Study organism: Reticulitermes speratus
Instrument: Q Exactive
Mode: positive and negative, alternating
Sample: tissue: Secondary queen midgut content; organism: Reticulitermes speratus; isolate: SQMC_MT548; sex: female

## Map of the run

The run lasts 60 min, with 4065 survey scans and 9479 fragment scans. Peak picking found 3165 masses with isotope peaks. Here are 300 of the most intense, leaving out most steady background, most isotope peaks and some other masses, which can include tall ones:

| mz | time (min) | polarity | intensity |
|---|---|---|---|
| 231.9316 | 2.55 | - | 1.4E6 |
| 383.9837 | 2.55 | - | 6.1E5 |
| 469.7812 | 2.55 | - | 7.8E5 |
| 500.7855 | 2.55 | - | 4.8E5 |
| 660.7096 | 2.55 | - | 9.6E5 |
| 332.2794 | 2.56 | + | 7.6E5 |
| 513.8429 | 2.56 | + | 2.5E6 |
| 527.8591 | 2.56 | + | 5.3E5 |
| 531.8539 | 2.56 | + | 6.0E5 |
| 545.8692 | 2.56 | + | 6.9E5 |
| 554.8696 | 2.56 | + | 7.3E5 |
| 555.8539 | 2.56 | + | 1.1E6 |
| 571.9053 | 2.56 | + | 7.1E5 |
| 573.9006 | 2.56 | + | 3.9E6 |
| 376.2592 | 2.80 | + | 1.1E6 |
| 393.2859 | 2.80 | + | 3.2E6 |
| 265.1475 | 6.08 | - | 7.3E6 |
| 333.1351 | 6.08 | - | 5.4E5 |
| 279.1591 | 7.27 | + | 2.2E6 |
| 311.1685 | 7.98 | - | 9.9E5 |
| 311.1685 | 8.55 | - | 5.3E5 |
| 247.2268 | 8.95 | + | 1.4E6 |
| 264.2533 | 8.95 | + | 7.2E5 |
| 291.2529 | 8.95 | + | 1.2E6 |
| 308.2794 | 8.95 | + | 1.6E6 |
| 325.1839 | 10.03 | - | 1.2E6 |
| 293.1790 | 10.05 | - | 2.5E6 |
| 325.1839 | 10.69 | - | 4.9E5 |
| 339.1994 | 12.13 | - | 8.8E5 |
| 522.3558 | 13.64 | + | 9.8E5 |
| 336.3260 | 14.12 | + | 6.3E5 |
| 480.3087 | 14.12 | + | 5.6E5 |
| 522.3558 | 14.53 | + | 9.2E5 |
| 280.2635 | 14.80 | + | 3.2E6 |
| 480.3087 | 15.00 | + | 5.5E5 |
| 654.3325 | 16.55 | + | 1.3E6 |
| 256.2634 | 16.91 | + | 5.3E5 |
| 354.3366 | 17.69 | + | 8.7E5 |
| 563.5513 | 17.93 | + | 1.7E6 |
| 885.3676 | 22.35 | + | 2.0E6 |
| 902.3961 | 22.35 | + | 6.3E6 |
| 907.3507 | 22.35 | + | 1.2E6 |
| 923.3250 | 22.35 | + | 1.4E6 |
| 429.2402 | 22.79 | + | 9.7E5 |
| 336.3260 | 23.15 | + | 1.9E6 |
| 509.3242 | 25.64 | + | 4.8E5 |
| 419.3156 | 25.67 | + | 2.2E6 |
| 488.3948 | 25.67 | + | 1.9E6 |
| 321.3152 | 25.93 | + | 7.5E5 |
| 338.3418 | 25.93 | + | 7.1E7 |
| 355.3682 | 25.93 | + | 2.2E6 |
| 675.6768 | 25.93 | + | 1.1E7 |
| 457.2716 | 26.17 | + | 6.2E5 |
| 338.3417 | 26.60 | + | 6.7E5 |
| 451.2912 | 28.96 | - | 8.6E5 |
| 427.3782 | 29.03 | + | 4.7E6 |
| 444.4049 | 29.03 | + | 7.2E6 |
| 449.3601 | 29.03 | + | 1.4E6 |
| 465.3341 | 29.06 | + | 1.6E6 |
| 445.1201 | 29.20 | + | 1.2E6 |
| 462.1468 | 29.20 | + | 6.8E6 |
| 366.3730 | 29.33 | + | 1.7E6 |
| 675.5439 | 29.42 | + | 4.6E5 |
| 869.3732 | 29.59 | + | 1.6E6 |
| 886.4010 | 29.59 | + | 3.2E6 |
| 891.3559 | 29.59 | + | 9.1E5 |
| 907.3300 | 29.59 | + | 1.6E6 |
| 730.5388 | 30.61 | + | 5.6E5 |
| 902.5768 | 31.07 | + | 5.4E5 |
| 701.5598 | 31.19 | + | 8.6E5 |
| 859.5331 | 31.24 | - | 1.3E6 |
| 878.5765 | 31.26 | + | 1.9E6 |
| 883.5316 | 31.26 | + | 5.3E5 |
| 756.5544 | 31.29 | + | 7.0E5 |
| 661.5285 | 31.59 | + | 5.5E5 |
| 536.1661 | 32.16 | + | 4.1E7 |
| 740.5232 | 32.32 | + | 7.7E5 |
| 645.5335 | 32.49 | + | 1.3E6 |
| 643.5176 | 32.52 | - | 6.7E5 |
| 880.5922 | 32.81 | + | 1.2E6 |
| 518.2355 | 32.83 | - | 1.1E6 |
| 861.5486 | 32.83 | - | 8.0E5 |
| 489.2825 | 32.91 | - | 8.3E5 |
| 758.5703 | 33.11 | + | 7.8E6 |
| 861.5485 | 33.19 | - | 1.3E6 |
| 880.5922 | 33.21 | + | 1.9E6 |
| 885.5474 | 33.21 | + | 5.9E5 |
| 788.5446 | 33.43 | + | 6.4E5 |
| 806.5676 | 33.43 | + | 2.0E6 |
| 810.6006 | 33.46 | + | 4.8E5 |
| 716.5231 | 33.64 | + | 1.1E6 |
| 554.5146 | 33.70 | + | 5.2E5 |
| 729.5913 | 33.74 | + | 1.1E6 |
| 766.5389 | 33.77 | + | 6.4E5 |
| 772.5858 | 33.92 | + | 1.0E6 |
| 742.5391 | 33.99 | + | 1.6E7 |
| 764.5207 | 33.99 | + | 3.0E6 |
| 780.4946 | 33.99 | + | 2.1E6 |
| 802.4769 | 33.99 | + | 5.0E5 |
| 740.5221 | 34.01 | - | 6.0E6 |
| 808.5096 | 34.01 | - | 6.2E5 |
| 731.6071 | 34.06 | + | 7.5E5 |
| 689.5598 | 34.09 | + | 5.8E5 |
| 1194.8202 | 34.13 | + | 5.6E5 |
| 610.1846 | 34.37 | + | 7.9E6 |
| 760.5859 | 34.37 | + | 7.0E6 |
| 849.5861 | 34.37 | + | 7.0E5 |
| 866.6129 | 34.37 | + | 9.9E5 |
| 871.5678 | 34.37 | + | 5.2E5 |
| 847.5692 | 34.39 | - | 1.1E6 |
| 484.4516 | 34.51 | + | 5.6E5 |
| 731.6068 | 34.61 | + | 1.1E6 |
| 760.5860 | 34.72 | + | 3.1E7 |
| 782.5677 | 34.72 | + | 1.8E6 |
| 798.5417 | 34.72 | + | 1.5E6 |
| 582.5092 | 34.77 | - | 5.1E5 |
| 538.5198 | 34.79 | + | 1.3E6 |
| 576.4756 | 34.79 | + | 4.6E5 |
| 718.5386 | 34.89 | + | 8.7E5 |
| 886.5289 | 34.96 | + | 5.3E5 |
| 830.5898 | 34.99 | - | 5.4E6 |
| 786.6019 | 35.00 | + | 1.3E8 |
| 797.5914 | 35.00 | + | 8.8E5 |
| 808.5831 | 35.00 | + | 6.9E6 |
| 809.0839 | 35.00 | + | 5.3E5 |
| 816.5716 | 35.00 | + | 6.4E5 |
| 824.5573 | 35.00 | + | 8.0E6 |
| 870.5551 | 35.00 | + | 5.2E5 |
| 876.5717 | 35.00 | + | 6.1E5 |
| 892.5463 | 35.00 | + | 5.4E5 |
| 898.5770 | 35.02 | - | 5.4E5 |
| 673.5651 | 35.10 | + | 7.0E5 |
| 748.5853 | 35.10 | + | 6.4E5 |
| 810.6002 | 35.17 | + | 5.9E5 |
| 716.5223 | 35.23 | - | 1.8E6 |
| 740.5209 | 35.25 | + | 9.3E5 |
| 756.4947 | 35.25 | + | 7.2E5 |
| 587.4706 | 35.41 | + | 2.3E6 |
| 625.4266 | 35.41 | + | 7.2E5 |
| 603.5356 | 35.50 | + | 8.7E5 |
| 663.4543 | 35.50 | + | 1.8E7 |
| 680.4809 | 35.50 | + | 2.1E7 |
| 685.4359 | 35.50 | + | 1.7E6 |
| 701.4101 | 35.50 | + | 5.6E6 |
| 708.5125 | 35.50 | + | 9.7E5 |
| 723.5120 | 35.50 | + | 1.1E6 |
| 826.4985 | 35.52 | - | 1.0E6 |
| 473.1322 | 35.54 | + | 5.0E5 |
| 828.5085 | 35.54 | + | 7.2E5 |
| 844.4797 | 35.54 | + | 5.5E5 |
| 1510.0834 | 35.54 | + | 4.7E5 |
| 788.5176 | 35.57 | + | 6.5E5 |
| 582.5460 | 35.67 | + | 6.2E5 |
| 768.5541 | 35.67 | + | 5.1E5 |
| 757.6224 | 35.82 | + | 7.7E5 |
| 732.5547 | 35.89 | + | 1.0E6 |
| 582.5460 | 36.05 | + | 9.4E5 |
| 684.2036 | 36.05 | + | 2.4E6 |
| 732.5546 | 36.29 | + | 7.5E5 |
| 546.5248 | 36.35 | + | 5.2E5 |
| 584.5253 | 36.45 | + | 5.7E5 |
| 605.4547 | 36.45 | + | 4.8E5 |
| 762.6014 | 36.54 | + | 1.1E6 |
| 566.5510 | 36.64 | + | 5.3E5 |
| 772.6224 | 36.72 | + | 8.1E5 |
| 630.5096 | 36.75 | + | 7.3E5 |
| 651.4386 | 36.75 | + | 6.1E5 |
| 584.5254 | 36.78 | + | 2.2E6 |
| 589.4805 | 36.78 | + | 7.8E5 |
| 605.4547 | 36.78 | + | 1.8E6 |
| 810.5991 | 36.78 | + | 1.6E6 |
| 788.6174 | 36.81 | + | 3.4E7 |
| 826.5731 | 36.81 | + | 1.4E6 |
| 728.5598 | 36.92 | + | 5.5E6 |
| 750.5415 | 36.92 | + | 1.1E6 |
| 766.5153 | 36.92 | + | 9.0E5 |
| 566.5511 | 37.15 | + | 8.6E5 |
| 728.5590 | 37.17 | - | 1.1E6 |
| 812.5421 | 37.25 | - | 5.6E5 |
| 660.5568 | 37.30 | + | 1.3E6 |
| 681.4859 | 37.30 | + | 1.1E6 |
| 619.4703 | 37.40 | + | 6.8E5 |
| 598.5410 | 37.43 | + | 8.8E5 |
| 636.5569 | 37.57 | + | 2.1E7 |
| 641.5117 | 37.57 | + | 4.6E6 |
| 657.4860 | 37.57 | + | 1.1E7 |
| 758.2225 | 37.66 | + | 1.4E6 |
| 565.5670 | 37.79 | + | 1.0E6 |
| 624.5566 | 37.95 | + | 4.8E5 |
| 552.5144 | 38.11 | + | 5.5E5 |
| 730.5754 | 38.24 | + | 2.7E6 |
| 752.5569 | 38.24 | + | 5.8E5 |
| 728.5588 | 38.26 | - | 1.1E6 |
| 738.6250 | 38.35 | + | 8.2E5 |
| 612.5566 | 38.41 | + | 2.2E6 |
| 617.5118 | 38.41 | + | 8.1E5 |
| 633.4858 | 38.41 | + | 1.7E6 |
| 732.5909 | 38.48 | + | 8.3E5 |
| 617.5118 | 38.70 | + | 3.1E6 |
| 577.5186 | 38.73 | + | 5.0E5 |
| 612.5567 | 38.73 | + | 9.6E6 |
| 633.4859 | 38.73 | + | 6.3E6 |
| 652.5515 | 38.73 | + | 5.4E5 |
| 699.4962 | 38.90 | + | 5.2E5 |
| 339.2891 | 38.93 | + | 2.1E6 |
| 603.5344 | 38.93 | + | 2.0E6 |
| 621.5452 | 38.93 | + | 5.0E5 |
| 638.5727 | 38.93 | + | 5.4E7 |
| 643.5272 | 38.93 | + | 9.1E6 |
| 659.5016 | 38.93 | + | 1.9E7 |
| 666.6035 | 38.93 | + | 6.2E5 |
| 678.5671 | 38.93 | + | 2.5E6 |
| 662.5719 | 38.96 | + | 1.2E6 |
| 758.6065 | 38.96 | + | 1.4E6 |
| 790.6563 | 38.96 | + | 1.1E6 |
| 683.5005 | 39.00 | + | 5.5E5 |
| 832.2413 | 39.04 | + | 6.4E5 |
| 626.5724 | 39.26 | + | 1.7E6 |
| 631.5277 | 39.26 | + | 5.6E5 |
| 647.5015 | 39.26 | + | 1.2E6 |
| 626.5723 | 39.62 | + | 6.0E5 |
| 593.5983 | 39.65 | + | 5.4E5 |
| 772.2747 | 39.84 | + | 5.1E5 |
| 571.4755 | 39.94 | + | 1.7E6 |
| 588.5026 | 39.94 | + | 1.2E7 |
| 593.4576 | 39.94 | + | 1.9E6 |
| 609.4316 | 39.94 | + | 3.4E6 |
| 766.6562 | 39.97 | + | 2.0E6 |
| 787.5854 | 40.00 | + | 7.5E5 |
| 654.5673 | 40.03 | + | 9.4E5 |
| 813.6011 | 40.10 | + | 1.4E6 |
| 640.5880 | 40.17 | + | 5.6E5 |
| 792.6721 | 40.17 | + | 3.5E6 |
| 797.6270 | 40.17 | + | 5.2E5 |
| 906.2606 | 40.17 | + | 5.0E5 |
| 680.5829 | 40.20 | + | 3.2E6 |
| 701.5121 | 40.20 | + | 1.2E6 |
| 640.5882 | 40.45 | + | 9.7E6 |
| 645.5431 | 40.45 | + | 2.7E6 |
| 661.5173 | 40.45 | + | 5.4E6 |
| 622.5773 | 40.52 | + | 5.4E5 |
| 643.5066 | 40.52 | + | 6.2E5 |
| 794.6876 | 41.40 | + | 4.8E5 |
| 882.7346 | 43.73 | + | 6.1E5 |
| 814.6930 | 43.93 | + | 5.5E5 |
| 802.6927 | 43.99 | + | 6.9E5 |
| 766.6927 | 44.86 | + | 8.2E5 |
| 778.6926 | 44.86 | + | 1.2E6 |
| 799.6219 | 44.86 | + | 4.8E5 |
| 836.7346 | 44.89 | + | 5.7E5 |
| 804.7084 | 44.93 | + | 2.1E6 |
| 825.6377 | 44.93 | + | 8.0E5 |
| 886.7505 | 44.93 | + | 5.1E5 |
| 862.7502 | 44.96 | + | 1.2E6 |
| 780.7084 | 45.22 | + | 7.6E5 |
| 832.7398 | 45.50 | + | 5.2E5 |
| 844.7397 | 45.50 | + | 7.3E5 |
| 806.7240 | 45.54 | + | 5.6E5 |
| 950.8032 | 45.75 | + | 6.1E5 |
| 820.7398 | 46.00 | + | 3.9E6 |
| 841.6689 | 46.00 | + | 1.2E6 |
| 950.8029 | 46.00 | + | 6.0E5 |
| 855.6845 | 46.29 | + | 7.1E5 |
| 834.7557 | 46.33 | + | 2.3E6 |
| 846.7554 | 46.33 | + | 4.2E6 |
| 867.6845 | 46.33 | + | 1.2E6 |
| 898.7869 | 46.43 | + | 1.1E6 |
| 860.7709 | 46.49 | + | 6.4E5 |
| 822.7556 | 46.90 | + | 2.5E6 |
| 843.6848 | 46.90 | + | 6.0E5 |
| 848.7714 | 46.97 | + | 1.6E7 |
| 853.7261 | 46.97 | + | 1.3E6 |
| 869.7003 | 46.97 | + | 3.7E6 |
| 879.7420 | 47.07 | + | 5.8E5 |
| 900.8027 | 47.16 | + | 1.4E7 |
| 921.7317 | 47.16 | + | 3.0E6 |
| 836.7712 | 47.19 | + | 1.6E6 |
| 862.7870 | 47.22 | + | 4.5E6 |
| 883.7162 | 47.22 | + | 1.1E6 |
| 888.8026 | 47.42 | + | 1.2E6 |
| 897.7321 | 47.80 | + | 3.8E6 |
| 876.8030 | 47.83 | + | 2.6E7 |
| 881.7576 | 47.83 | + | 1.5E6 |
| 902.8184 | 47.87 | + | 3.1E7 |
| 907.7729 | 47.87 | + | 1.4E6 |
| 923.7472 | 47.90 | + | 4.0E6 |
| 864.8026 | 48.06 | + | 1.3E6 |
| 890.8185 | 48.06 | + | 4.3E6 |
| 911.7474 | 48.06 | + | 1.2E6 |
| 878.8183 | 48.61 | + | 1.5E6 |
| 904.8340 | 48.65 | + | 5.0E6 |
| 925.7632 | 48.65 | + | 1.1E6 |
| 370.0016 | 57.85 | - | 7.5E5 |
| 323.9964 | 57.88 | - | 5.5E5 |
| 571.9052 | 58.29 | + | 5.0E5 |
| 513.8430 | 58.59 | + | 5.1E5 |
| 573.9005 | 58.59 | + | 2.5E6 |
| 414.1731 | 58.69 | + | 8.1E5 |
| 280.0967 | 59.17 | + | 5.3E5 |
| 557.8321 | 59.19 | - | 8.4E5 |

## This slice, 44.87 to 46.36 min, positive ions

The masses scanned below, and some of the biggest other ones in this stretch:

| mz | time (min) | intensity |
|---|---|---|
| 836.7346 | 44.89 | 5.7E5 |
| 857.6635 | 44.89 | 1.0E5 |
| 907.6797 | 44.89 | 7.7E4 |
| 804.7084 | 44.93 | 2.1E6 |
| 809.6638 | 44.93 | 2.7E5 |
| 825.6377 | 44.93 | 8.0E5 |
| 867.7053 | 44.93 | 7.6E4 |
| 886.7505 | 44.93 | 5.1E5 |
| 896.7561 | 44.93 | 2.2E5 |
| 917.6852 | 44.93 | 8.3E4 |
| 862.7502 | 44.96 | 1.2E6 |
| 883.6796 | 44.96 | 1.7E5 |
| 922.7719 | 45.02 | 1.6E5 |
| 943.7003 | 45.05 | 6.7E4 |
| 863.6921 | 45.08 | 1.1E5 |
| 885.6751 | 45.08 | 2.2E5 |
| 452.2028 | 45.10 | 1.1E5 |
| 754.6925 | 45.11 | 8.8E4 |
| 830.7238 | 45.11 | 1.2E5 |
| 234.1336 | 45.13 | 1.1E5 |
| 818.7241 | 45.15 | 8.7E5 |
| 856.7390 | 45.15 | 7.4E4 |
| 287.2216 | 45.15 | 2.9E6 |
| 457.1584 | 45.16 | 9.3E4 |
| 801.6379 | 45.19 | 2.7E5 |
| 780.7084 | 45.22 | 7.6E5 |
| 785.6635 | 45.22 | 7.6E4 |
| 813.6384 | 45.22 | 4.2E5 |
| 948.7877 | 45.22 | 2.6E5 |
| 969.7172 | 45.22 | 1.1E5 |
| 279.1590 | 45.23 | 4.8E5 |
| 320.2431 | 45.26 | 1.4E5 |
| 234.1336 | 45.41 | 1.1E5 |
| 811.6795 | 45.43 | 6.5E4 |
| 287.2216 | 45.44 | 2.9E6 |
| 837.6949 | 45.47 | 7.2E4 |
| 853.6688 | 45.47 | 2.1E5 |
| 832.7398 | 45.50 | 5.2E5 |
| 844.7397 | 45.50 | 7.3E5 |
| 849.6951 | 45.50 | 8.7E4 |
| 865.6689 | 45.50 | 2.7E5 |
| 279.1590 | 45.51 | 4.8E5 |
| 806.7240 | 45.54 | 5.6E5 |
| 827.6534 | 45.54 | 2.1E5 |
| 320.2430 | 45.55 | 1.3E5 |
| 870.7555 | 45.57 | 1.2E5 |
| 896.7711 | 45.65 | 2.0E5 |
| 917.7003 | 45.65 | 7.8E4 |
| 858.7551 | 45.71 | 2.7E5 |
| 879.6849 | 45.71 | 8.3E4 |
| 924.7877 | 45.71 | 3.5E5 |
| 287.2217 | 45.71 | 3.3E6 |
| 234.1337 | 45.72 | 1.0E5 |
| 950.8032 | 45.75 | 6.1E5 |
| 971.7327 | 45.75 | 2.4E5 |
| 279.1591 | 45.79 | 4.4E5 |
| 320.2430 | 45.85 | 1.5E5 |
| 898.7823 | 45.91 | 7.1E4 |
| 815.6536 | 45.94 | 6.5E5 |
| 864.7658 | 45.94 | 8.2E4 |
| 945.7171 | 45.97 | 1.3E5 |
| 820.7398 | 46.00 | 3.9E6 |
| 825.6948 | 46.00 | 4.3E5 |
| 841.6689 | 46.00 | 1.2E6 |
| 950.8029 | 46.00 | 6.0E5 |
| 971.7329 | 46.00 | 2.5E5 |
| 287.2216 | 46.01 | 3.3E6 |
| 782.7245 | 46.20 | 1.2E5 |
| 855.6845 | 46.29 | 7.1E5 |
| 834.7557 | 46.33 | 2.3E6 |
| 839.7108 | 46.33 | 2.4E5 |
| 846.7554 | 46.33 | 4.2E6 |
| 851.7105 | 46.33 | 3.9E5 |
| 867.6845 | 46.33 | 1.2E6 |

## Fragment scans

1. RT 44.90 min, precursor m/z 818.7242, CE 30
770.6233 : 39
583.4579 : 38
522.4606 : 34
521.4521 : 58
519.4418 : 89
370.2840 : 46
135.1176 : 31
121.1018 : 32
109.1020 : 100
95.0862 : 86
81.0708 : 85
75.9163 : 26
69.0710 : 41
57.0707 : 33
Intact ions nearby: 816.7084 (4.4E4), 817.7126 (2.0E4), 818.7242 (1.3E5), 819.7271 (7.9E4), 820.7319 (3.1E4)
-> Tentative composition C51H96NO6+.
Annotated peaks:
  57.0707: C4H9+
  69.0710: C5H9+
  81.0708: C6H9+
  95.0862: C7H11+
  109.1020: C8H13+
  121.1018: C9H13+
  135.1176: C10H15+
  519.4418: C33H59O4+

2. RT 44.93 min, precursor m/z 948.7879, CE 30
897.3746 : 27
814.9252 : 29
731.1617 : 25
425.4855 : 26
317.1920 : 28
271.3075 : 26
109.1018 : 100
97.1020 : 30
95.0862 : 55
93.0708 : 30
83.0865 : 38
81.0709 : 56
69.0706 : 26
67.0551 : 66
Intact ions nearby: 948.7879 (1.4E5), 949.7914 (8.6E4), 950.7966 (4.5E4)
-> Formula: undetermined. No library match.

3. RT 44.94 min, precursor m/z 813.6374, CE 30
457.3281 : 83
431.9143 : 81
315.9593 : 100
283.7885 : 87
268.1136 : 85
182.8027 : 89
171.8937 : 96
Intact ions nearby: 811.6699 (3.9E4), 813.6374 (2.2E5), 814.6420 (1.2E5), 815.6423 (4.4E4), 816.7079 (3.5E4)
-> Ion formula C49H90KO6+; adduct and structure open. Another ion of the same compound would help confirm this. Much of the strong signal is not assigned to this ion.

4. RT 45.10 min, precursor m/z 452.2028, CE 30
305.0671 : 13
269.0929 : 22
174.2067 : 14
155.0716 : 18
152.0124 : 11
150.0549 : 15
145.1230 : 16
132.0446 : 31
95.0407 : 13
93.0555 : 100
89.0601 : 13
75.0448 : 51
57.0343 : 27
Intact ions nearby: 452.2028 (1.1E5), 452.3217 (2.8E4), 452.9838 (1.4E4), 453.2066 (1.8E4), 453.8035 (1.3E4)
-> Likely formula C21H26N2O8 ([M+NH4]+, ion C21H30N3O8+). Likely class: Benzene and substituted derivatives. A better scan would help confirm this.
Candidates for C21H26N2O8 [M+NH4]+, with the chance of each:
  O=C(Nc1ccc(Cc2ccc(NC(=O)OCC(O)CO)cc2)cc1)OCC(O)CO (in silico) 0.17
  O=C(Nc1ccc(Cc2ccc(NC(=O)OC(CO)CO)cc2)cc1)OC(CO)CO 0.05
  none of these 0.78
Annotated peaks:
  57.0343: C3H5O+
  75.0448: C3H7O2+
  89.0601: C4H9O2+
  93.0555: C3H9O3+
  132.0446: C8H6NO+
  145.1230: C8H17O2+
  150.0549: C8H8NO2+
  155.0716: C8H11O3+
  305.0671: C15H13O7+

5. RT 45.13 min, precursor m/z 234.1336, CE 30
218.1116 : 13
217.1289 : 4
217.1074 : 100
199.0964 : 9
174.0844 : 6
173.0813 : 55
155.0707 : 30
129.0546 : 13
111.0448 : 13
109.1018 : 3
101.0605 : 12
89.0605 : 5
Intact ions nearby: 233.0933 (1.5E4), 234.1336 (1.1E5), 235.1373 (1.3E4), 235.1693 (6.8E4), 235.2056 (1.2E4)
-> Ion formula C10H20NO5+; adduct and structure open.
Annotated peaks:
  89.0605: C4H9O2+
  101.0605: C5H9O2+
  111.0448: C6H7O2+
  129.0546: C6H9O3+
  155.0707: C8H11O3+
  173.0813: C8H13O4+ loss of C2H7NO
  199.0964: C10H15O4+ loss of H2O + NH3
  217.1074: C10H17O5+ loss of NH3

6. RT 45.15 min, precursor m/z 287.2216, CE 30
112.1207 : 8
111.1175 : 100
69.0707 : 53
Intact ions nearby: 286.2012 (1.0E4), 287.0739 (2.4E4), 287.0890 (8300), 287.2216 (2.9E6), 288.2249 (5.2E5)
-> Level 2: 2,2,4-Trimethyl-1,3-pentadienol diisobutyrate | C16H30O4 | [M+H]+ | C(=O)(OC(C(C)C)C(C)(C)COC(=O)C(C)C)C(C)C. Class: Organic acids and derivatives > Carboxylic acids and derivatives.
Annotated peaks:
  69.0707: C5H9+
  111.1175: C8H15+

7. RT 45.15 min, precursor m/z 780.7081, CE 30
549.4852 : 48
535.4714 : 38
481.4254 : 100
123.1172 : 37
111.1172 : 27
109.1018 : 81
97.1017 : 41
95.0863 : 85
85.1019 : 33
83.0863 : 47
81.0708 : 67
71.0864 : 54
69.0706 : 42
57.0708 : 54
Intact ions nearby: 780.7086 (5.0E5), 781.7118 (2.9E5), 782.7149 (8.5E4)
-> [M+NH4]+ of TG 45:1, C48H90O6 (rule-based lipid annotation).
Annotated peaks:
  57.0708: C4H9+
  69.0706: C5H9+
  71.0864: C5H11+
  81.0708: C6H9+
  83.0863: C6H11+
  85.1019: C6H13+
  95.0863: C7H11+
  97.1017: C7H13+
  109.1018: C8H13+
  111.1172: C8H15+
  123.1172: C9H15+
  481.4254: C30H57O4+

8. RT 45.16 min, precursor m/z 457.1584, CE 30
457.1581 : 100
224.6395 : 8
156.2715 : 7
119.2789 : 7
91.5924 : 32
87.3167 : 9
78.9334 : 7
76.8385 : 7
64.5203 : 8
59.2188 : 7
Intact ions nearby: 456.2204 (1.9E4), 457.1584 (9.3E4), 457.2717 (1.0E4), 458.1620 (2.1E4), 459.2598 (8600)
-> Tentative composition C21H26N2NaO8+. Another ion of the same compound would help confirm this.

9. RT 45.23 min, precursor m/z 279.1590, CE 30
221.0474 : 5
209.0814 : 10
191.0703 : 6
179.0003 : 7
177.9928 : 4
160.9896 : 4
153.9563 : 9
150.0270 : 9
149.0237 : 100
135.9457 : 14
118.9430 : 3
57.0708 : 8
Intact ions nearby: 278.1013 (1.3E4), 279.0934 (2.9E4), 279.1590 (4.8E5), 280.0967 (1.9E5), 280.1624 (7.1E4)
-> Likely formula C16H22O4 ([M+H]+, ion C16H23O4+). Likely class: Benzene and substituted derivatives.
Annotated peaks:
  57.0708: C4H9+
  149.0237: C8H5O3+
  191.0703: C11H11O3+ loss of C5H12O
  209.0814: C11H13O4+ loss of C5H10

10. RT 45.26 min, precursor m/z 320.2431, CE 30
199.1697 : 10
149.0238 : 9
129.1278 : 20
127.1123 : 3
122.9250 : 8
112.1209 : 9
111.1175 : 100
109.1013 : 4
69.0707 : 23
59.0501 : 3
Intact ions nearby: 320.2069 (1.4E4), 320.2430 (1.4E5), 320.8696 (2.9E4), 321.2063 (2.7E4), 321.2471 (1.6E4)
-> Likely formula C16H30O5 ([M+NH4]+, ion C16H34NO5+).
Annotated peaks:
  69.0707: C5H9+
  111.1175: C8H15+
  129.1278: C8H17O+
  199.1697: C12H23O2+

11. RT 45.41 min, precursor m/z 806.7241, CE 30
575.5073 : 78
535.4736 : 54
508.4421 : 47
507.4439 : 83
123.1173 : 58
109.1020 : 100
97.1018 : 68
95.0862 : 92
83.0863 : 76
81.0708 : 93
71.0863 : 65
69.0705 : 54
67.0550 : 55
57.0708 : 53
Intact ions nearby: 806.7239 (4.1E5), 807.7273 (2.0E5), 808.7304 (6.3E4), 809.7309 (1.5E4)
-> Lipid: TG 47:2 (C50H92O6, [M+NH4]+).
Annotated peaks:
  57.0708: C4H9+
  67.0550: C5H7+
  69.0705: C5H9+
  71.0863: C5H11+
  81.0708: C6H9+
  83.0863: C6H11+
  95.0862: C7H11+
  97.1018: C7H13+
  109.1020: C8H13+
  123.1173: C9H15+
  535.4736: C34H63O4+

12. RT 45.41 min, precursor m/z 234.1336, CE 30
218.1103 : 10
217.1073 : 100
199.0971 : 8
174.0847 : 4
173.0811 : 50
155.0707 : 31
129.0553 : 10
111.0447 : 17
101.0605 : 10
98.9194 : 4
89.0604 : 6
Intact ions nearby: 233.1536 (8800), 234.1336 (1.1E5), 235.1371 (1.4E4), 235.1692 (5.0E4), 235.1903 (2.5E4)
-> Ion formula C10H20NO5+; adduct and structure open.
Annotated peaks:
  89.0604: C4H9O2+
  101.0605: C5H9O2+
  111.0447: C6H7O2+
  129.0553: C6H9O3+
  155.0707: C8H11O3+
  173.0811: C8H13O4+ loss of C2H7NO
  199.0971: C10H15O4+ loss of H2O + NH3
  217.1073: C10H17O5+ loss of NH3

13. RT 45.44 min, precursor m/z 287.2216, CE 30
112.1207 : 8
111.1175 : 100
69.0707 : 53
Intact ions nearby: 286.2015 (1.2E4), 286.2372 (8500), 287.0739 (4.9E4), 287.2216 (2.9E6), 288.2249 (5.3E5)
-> Level 2: 2,2,4-Trimethyl-1,3-pentadienol diisobutyrate | C16H30O4 | [M+H]+ | CC(C)C(=O)OCC(C)(C)C(OC(=O)C(C)C)C(C)C. Compound class: Organic acids and derivatives > Carboxylic acids and derivatives.
Annotated peaks:
  69.0707: C5H9+
  111.1175: C8H15+

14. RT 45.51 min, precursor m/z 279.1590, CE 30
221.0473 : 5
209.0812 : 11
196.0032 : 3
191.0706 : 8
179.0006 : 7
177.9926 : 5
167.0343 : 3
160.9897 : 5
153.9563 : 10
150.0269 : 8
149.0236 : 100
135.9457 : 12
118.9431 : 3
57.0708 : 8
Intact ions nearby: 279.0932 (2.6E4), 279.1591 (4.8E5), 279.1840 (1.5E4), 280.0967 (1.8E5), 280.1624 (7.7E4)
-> Likely formula C16H22O4 ([M+H]+, ion C16H23O4+). Likely class: Benzene and substituted derivatives.
Annotated peaks:
  57.0708: C4H9+
  149.0236: C8H5O3+
  191.0706: C11H11O3+ loss of C5H12O
  209.0812: C11H13O4+ loss of C5H10

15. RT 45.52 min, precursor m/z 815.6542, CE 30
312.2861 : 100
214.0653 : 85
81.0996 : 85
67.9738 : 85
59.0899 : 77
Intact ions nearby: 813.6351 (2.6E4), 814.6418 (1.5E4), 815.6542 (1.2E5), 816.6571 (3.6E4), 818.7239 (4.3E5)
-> Tentative composition C49H92KO6+. Another ion of the same compound would help confirm this. Much of the strong signal is not assigned to this ion.

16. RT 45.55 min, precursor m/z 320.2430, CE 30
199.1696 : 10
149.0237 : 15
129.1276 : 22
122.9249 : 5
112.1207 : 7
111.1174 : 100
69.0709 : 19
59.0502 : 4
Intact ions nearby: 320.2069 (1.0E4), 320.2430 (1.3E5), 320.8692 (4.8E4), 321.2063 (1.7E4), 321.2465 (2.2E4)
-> Tentative formulas, best first: C16H34NO5+, score 0.80. If C16H34NO5+: fragments: 199.1696 C12H23O2+, 129.1276 C8H17O+, 111.1174 C8H15+, 69.0709 C5H9+, 59.0502 C3H7O+. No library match.

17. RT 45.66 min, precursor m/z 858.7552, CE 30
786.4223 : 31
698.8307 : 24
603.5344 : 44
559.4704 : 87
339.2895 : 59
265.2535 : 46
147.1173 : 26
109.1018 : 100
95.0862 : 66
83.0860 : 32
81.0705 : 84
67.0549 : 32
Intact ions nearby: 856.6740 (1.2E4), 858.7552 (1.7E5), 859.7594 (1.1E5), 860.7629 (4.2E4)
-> triacylglycerol; TG 51:4; C54H96O6; [M+NH4]+. Only the total of carbons and double bonds is known.
Annotated peaks:
  67.0549: C5H7+
  81.0705: C6H9+
  83.0860: C6H11+
  95.0862: C7H11+
  109.1018: C8H13+
  147.1173: C11H15+
  265.2535: C18H33O+
  339.2895: C21H39O3+

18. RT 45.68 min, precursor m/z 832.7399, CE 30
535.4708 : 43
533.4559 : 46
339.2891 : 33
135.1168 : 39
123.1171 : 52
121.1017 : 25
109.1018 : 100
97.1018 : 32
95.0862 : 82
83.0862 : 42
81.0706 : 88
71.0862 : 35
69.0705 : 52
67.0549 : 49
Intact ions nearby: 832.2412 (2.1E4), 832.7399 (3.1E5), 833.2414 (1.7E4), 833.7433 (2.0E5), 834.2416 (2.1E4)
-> Likely formula C52H94O6 ([M+NH4]+, ion C52H98NO6+). Likely class: Glycerolipids.
Annotated peaks:
  67.0549: C5H7+
  69.0705: C5H9+
  71.0862: C5H11+
  81.0706: C6H9+
  83.0862: C6H11+
  95.0862: C7H11+
  97.1018: C7H13+
  109.1018: C8H13+
  121.1017: C9H13+
  123.1171: C9H15+
  135.1168: C10H15+

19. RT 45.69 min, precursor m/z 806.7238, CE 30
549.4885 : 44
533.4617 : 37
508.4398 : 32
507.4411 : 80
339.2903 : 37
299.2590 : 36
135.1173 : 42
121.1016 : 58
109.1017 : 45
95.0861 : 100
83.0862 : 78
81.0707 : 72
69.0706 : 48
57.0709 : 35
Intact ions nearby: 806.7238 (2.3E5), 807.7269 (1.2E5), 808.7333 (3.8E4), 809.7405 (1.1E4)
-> Tentative composition C50H96NO6+.
Annotated peaks:
  57.0709: C4H9+
  69.0706: C5H9+
  81.0707: C6H9+
  83.0862: C6H11+
  95.0861: C7H11+
  109.1017: C8H13+
  121.1016: C9H13+
  135.1173: C10H15+
  299.2590: C18H35O3+
  339.2903: C21H39O3+
  507.4411: C32H59O4+
  549.4885: C35H65O4+

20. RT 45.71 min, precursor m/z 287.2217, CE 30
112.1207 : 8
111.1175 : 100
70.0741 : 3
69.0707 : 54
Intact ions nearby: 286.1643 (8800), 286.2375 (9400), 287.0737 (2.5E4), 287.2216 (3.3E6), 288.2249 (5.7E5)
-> Level 2: 2,2,4-Trimethyl-1,3-pentadienol diisobutyrate | C16H30O4 | [M+H]+ | CC(C)C(=O)OCC(C)(C)C(OC(=O)C(C)C)C(C)C. (Carboxylic acids and derivatives).
Annotated peaks:
  69.0707: C5H9+
  111.1175: C8H15+

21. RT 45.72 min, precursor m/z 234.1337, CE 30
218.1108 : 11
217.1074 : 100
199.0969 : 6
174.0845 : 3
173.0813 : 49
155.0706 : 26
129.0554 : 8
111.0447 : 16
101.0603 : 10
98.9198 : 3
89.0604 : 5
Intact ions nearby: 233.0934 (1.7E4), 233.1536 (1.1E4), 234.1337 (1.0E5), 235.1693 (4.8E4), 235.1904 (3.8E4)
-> Ion formula C10H20NO5+; adduct and structure open.
Annotated peaks:
  89.0604: C4H9O2+
  101.0603: C5H9O2+
  111.0447: C6H7O2+
  129.0554: C6H9O3+
  155.0706: C8H11O3+
  173.0813: C8H13O4+ loss of C2H7NO
  199.0969: C10H15O4+ loss of H2O + NH3
  217.1074: C10H17O5+ loss of NH3

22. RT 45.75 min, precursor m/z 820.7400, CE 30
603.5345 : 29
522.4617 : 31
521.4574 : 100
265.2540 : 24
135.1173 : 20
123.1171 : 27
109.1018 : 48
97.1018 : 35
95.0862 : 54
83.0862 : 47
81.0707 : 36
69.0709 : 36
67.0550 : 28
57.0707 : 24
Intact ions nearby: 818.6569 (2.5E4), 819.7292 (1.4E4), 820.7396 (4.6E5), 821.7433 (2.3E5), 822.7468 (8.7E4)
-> Level 3: TG 48:2 | C51H94O6 | [M+NH4]+.
Annotated peaks:
  57.0707: C4H9+
  67.0550: C5H7+
  69.0709: C5H9+
  81.0707: C6H9+
  83.0862: C6H11+
  95.0862: C7H11+
  97.1018: C7H13+
  109.1018: C8H13+
  123.1171: C9H15+
  135.1173: C10H15+
  265.2540: C18H33O+
  521.4574: C33H61O4+

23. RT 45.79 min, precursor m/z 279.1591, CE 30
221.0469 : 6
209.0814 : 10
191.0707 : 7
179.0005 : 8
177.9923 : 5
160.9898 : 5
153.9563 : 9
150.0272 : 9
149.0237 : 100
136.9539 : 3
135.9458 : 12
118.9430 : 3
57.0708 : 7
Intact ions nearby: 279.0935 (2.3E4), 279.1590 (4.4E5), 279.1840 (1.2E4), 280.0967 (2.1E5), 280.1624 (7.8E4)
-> Likely formula C16H22O4 ([M+H]+, ion C16H23O4+). Likely class: Benzene and substituted derivatives.
Annotated peaks:
  57.0708: C4H9+
  149.0237: C8H5O3+
  191.0707: C11H11O3+ loss of C5H12O
  209.0814: C11H13O4+ loss of C5H10

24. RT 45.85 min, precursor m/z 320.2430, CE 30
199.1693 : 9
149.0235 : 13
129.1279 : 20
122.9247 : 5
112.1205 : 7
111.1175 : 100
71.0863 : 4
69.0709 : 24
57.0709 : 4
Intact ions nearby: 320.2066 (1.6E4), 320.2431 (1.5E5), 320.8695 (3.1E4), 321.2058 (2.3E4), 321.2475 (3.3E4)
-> Likely formula C16H30O5 ([M+NH4]+, ion C16H34NO5+).
Annotated peaks:
  69.0709: C5H9+
  111.1175: C8H15+
  129.1279: C8H17O+
  199.1693: C12H23O2+

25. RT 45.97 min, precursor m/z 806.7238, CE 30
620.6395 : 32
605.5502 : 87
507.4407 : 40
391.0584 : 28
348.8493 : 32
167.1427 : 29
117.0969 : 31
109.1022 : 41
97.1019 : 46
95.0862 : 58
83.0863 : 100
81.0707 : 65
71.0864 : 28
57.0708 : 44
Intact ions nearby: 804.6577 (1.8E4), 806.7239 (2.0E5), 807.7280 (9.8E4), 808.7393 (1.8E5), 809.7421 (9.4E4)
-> Likely formula C50H92O6 ([M+NH4]+, ion C50H96NO6+). Likely class: Glycerolipids.
Annotated peaks:
  57.0708: C4H9+
  71.0864: C5H11+
  81.0707: C6H9+
  83.0863: C6H11+
  95.0862: C7H11+
  97.1019: C7H13+
  109.1022: C8H13+
  167.1427: C11H19O+
  507.4407: C32H59O4+
  605.5502: C39H73O4+

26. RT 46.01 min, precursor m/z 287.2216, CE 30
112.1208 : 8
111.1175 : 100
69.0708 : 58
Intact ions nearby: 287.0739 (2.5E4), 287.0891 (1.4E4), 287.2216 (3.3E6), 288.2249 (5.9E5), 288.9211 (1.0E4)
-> Level 2: 2,2,4-Trimethyl-1,3-pentadienol diisobutyrate | C16H30O4 | [M+H]+ | CC(C)C(=O)OCC(C)(C)C(OC(=O)C(C)C)C(C)C. (Carboxylic acids and derivatives).
Annotated peaks:
  69.0708: C5H9+
  111.1175: C8H15+

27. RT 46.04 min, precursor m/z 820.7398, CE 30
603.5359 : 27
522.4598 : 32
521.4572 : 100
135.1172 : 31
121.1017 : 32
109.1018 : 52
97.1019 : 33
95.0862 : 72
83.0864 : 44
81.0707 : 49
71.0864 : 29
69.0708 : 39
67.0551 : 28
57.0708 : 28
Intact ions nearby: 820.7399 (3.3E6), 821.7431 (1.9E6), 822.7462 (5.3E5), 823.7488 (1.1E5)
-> [M+NH4]+ of TG 48:2, C51H94O6 (rule-based lipid annotation).
Annotated peaks:
  57.0708: C4H9+
  67.0551: C5H7+
  69.0708: C5H9+
  71.0864: C5H11+
  81.0707: C6H9+
  83.0864: C6H11+
  95.0862: C7H11+
  97.1019: C7H13+
  109.1018: C8H13+
  121.1017: C9H13+
  135.1172: C10H15+
  521.4572: C33H61O4+
  603.5359: C39H71O4+

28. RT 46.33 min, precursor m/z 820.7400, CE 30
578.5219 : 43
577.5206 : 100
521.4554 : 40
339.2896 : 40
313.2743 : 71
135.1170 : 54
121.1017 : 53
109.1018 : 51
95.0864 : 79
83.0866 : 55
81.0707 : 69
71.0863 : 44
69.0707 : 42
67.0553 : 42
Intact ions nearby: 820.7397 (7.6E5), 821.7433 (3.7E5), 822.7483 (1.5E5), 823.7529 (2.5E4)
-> triacylglycerol; TG 48:2; C51H94O6; [M+NH4]+.
Annotated peaks:
  67.0553: C5H7+
  69.0707: C5H9+
  71.0863: C5H11+
  81.0707: C6H9+
  83.0866: C6H11+
  95.0864: C7H11+
  109.1018: C8H13+
  121.1017: C9H13+
  135.1170: C10H15+
  313.2743: C19H37O3+
  339.2896: C21H39O3+
  577.5206: C37H69O4+

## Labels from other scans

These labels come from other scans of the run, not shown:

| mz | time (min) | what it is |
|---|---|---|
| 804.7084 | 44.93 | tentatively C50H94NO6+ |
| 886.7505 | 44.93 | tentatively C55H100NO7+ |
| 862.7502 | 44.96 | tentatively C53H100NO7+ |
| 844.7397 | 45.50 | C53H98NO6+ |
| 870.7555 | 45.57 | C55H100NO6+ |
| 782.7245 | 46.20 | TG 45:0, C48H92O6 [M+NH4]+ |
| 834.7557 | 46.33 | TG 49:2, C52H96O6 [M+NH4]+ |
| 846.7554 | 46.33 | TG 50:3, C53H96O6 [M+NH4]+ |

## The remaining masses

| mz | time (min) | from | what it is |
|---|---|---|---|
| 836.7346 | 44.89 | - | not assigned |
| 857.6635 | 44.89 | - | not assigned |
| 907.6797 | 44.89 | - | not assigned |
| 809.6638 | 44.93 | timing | probably [M+Na]+ of the molecule that gives 804.7084 (tentatively C50H90O6) |
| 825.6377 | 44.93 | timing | probably [M+K]+ of the molecule that gives 804.7084 (tentatively C50H90O6) |
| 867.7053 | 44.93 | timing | probably [M+Na]+ of the molecule that gives 862.7502 (tentatively C53H96O7) |
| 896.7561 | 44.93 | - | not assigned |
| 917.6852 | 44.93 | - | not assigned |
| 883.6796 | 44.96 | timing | probably [M+K]+ of the molecule that gives 862.7502 (tentatively C53H96O7) |
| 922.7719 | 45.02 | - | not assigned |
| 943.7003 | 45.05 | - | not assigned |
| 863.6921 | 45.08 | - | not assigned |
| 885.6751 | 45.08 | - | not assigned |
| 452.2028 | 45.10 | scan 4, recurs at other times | probably C21H26N2O8 [M+NH4]+ (perhaps background, or a peak's tail) |
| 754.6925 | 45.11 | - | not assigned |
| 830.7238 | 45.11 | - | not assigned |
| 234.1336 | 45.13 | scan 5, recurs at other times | C10H20NO5+ (perhaps background, or a peak's tail) |
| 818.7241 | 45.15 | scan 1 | tentatively C51H96NO6+ |
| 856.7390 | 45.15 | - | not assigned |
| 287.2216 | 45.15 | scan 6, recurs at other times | putatively 2,2,4-Trimethyl-1,3-pentadienol diisobutyrate, C16H30O4 [M+H]+, usually a lab contaminant (perhaps background, or a peak's tail) |
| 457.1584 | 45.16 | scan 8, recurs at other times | tentatively C21H26N2NaO8+ (perhaps background, or a peak's tail) |
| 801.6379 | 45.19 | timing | probably [M+K]+ of the molecule that gives 780.7084 (TG 45:1) |
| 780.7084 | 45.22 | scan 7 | TG 45:1, C48H90O6 [M+NH4]+ |
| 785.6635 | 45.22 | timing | probably [M+Na]+ of the molecule that gives 780.7084 (TG 45:1) |
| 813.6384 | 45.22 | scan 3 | probably C49H90KO6+ (the spectrum may be mixed) |
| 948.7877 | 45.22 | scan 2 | not assigned |
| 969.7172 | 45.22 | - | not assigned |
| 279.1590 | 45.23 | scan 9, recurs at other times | probably C16H22O4 [M+H]+ (perhaps background, or a peak's tail) |
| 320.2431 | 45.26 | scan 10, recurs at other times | probably C16H30O5 [M+NH4]+ (perhaps background, or a peak's tail) |
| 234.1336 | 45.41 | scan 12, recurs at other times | C10H20NO5+ (perhaps background, or a peak's tail) |
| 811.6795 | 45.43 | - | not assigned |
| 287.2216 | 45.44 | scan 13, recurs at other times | putatively 2,2,4-Trimethyl-1,3-pentadienol diisobutyrate, C16H30O4 [M+H]+, usually a lab contaminant (perhaps background, or a peak's tail) |
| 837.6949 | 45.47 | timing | probably [M+Na]+ of the molecule that gives 832.7398 (C52H94O6) |
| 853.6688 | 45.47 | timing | probably [M+K]+ of the molecule that gives 832.7398 (C52H94O6) |
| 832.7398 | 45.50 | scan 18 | probably C52H94O6 [M+NH4]+ |
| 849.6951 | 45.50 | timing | probably [M+Na]+ of the molecule that gives 844.7397 (C53H94O6) |
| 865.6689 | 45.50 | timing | probably [M+K]+ of the molecule that gives 844.7397 (C53H94O6) |
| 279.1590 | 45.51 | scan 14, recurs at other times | probably C16H22O4 [M+H]+ (perhaps background, or a peak's tail) |
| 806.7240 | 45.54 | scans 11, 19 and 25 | TG 47:2, C50H92O6 [M+NH4]+ |
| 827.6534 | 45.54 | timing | probably [M+K]+ of the molecule that gives 806.7240 (TG 47:2) |
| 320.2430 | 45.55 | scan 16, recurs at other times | not assigned (perhaps background, or a peak's tail) |
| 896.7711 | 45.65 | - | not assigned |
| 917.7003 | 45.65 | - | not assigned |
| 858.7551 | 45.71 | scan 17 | TG 51:4, C54H96O6 [M+NH4]+ |
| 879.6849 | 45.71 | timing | probably [M+K]+ of the molecule that gives 858.7551 (TG 51:4) |
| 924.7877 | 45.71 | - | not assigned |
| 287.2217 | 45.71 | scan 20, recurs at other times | putatively 2,2,4-Trimethyl-1,3-pentadienol diisobutyrate, C16H30O4 [M+H]+, usually a lab contaminant (perhaps background, or a peak's tail) |
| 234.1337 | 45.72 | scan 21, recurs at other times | C10H20NO5+ (perhaps background, or a peak's tail) |
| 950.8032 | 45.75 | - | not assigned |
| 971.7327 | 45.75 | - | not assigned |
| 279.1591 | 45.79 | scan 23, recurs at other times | probably C16H22O4 [M+H]+ (perhaps background, or a peak's tail) |
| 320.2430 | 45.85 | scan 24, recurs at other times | probably C16H30O5 [M+NH4]+ (perhaps background, or a peak's tail) |
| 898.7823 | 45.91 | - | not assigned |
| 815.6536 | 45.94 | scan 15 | tentatively C49H92KO6+ (the spectrum may be mixed) |
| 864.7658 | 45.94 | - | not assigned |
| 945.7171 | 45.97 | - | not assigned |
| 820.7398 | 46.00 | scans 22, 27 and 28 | TG 48:2, C51H94O6 [M+NH4]+ |
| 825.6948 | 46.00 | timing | probably [M+Na]+ of the molecule that gives 820.7398 (TG 48:2) |
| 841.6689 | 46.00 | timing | probably [M+K]+ of the molecule that gives 820.7398 (TG 48:2) |
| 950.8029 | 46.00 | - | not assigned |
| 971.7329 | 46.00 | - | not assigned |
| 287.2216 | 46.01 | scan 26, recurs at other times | putatively 2,2,4-Trimethyl-1,3-pentadienol diisobutyrate, C16H30O4 [M+H]+, usually a lab contaminant (perhaps background, or a peak's tail) |
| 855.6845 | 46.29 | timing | probably [M+K]+ of the molecule that gives 834.7557 (TG 49:2) |
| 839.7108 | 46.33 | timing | probably [M+Na]+ of the molecule that gives 834.7557 (TG 49:2) |
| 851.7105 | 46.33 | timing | probably [M+Na]+ of the molecule that gives 846.7554 (TG 50:3) |
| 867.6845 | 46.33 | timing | probably [M+K]+ of the molecule that gives 846.7554 (TG 50:3) |

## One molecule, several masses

- At 44.93 min, 3 masses probably come from one molecule, C50H90O6: 804.7084 [M+NH4]+, 809.6638 [M+Na]+ and 825.6377 [M+K]+.
- At 44.96 min, 3 masses probably come from one molecule, C53H96O7: 862.7502 [M+NH4]+, 867.7053 [M+Na]+ and 883.6796 [M+K]+.
- At 45.22 min, 3 masses probably come from one molecule, TG 45:1 (C48H90O6): 780.7084 [M+NH4]+, 785.6635 [M+Na]+ and 801.6379 [M+K]+.
- At 45.50 min, 3 masses probably come from one molecule, C52H94O6: 832.7398 [M+NH4]+, 837.6949 [M+Na]+ and 853.6688 [M+K]+.
- At 45.50 min, 3 masses probably come from one molecule, C53H94O6: 844.7397 [M+NH4]+, 849.6951 [M+Na]+ and 865.6689 [M+K]+.
- At 45.54 min, 2 masses probably come from one molecule, TG 47:2 (C50H92O6): 806.7240 [M+NH4]+ and 827.6534 [M+K]+.
- At 45.71 min, 2 masses probably come from one molecule, TG 51:4 (C54H96O6): 858.7551 [M+NH4]+ and 879.6849 [M+K]+.
- At 46.00 min, 3 masses probably come from one molecule, TG 48:2 (C51H94O6): 820.7398 [M+NH4]+, 825.6948 [M+Na]+ and 841.6689 [M+K]+.
- At 46.33 min, 3 masses probably come from one molecule, TG 50:3 (C53H96O6): 846.7554 [M+NH4]+, 851.7105 [M+Na]+ and 867.6845 [M+K]+.
- At 46.33 min, 3 masses probably come from one molecule, TG 49:2 (C52H96O6): 834.7557 [M+NH4]+, 839.7108 [M+Na]+ and 855.6845 [M+K]+.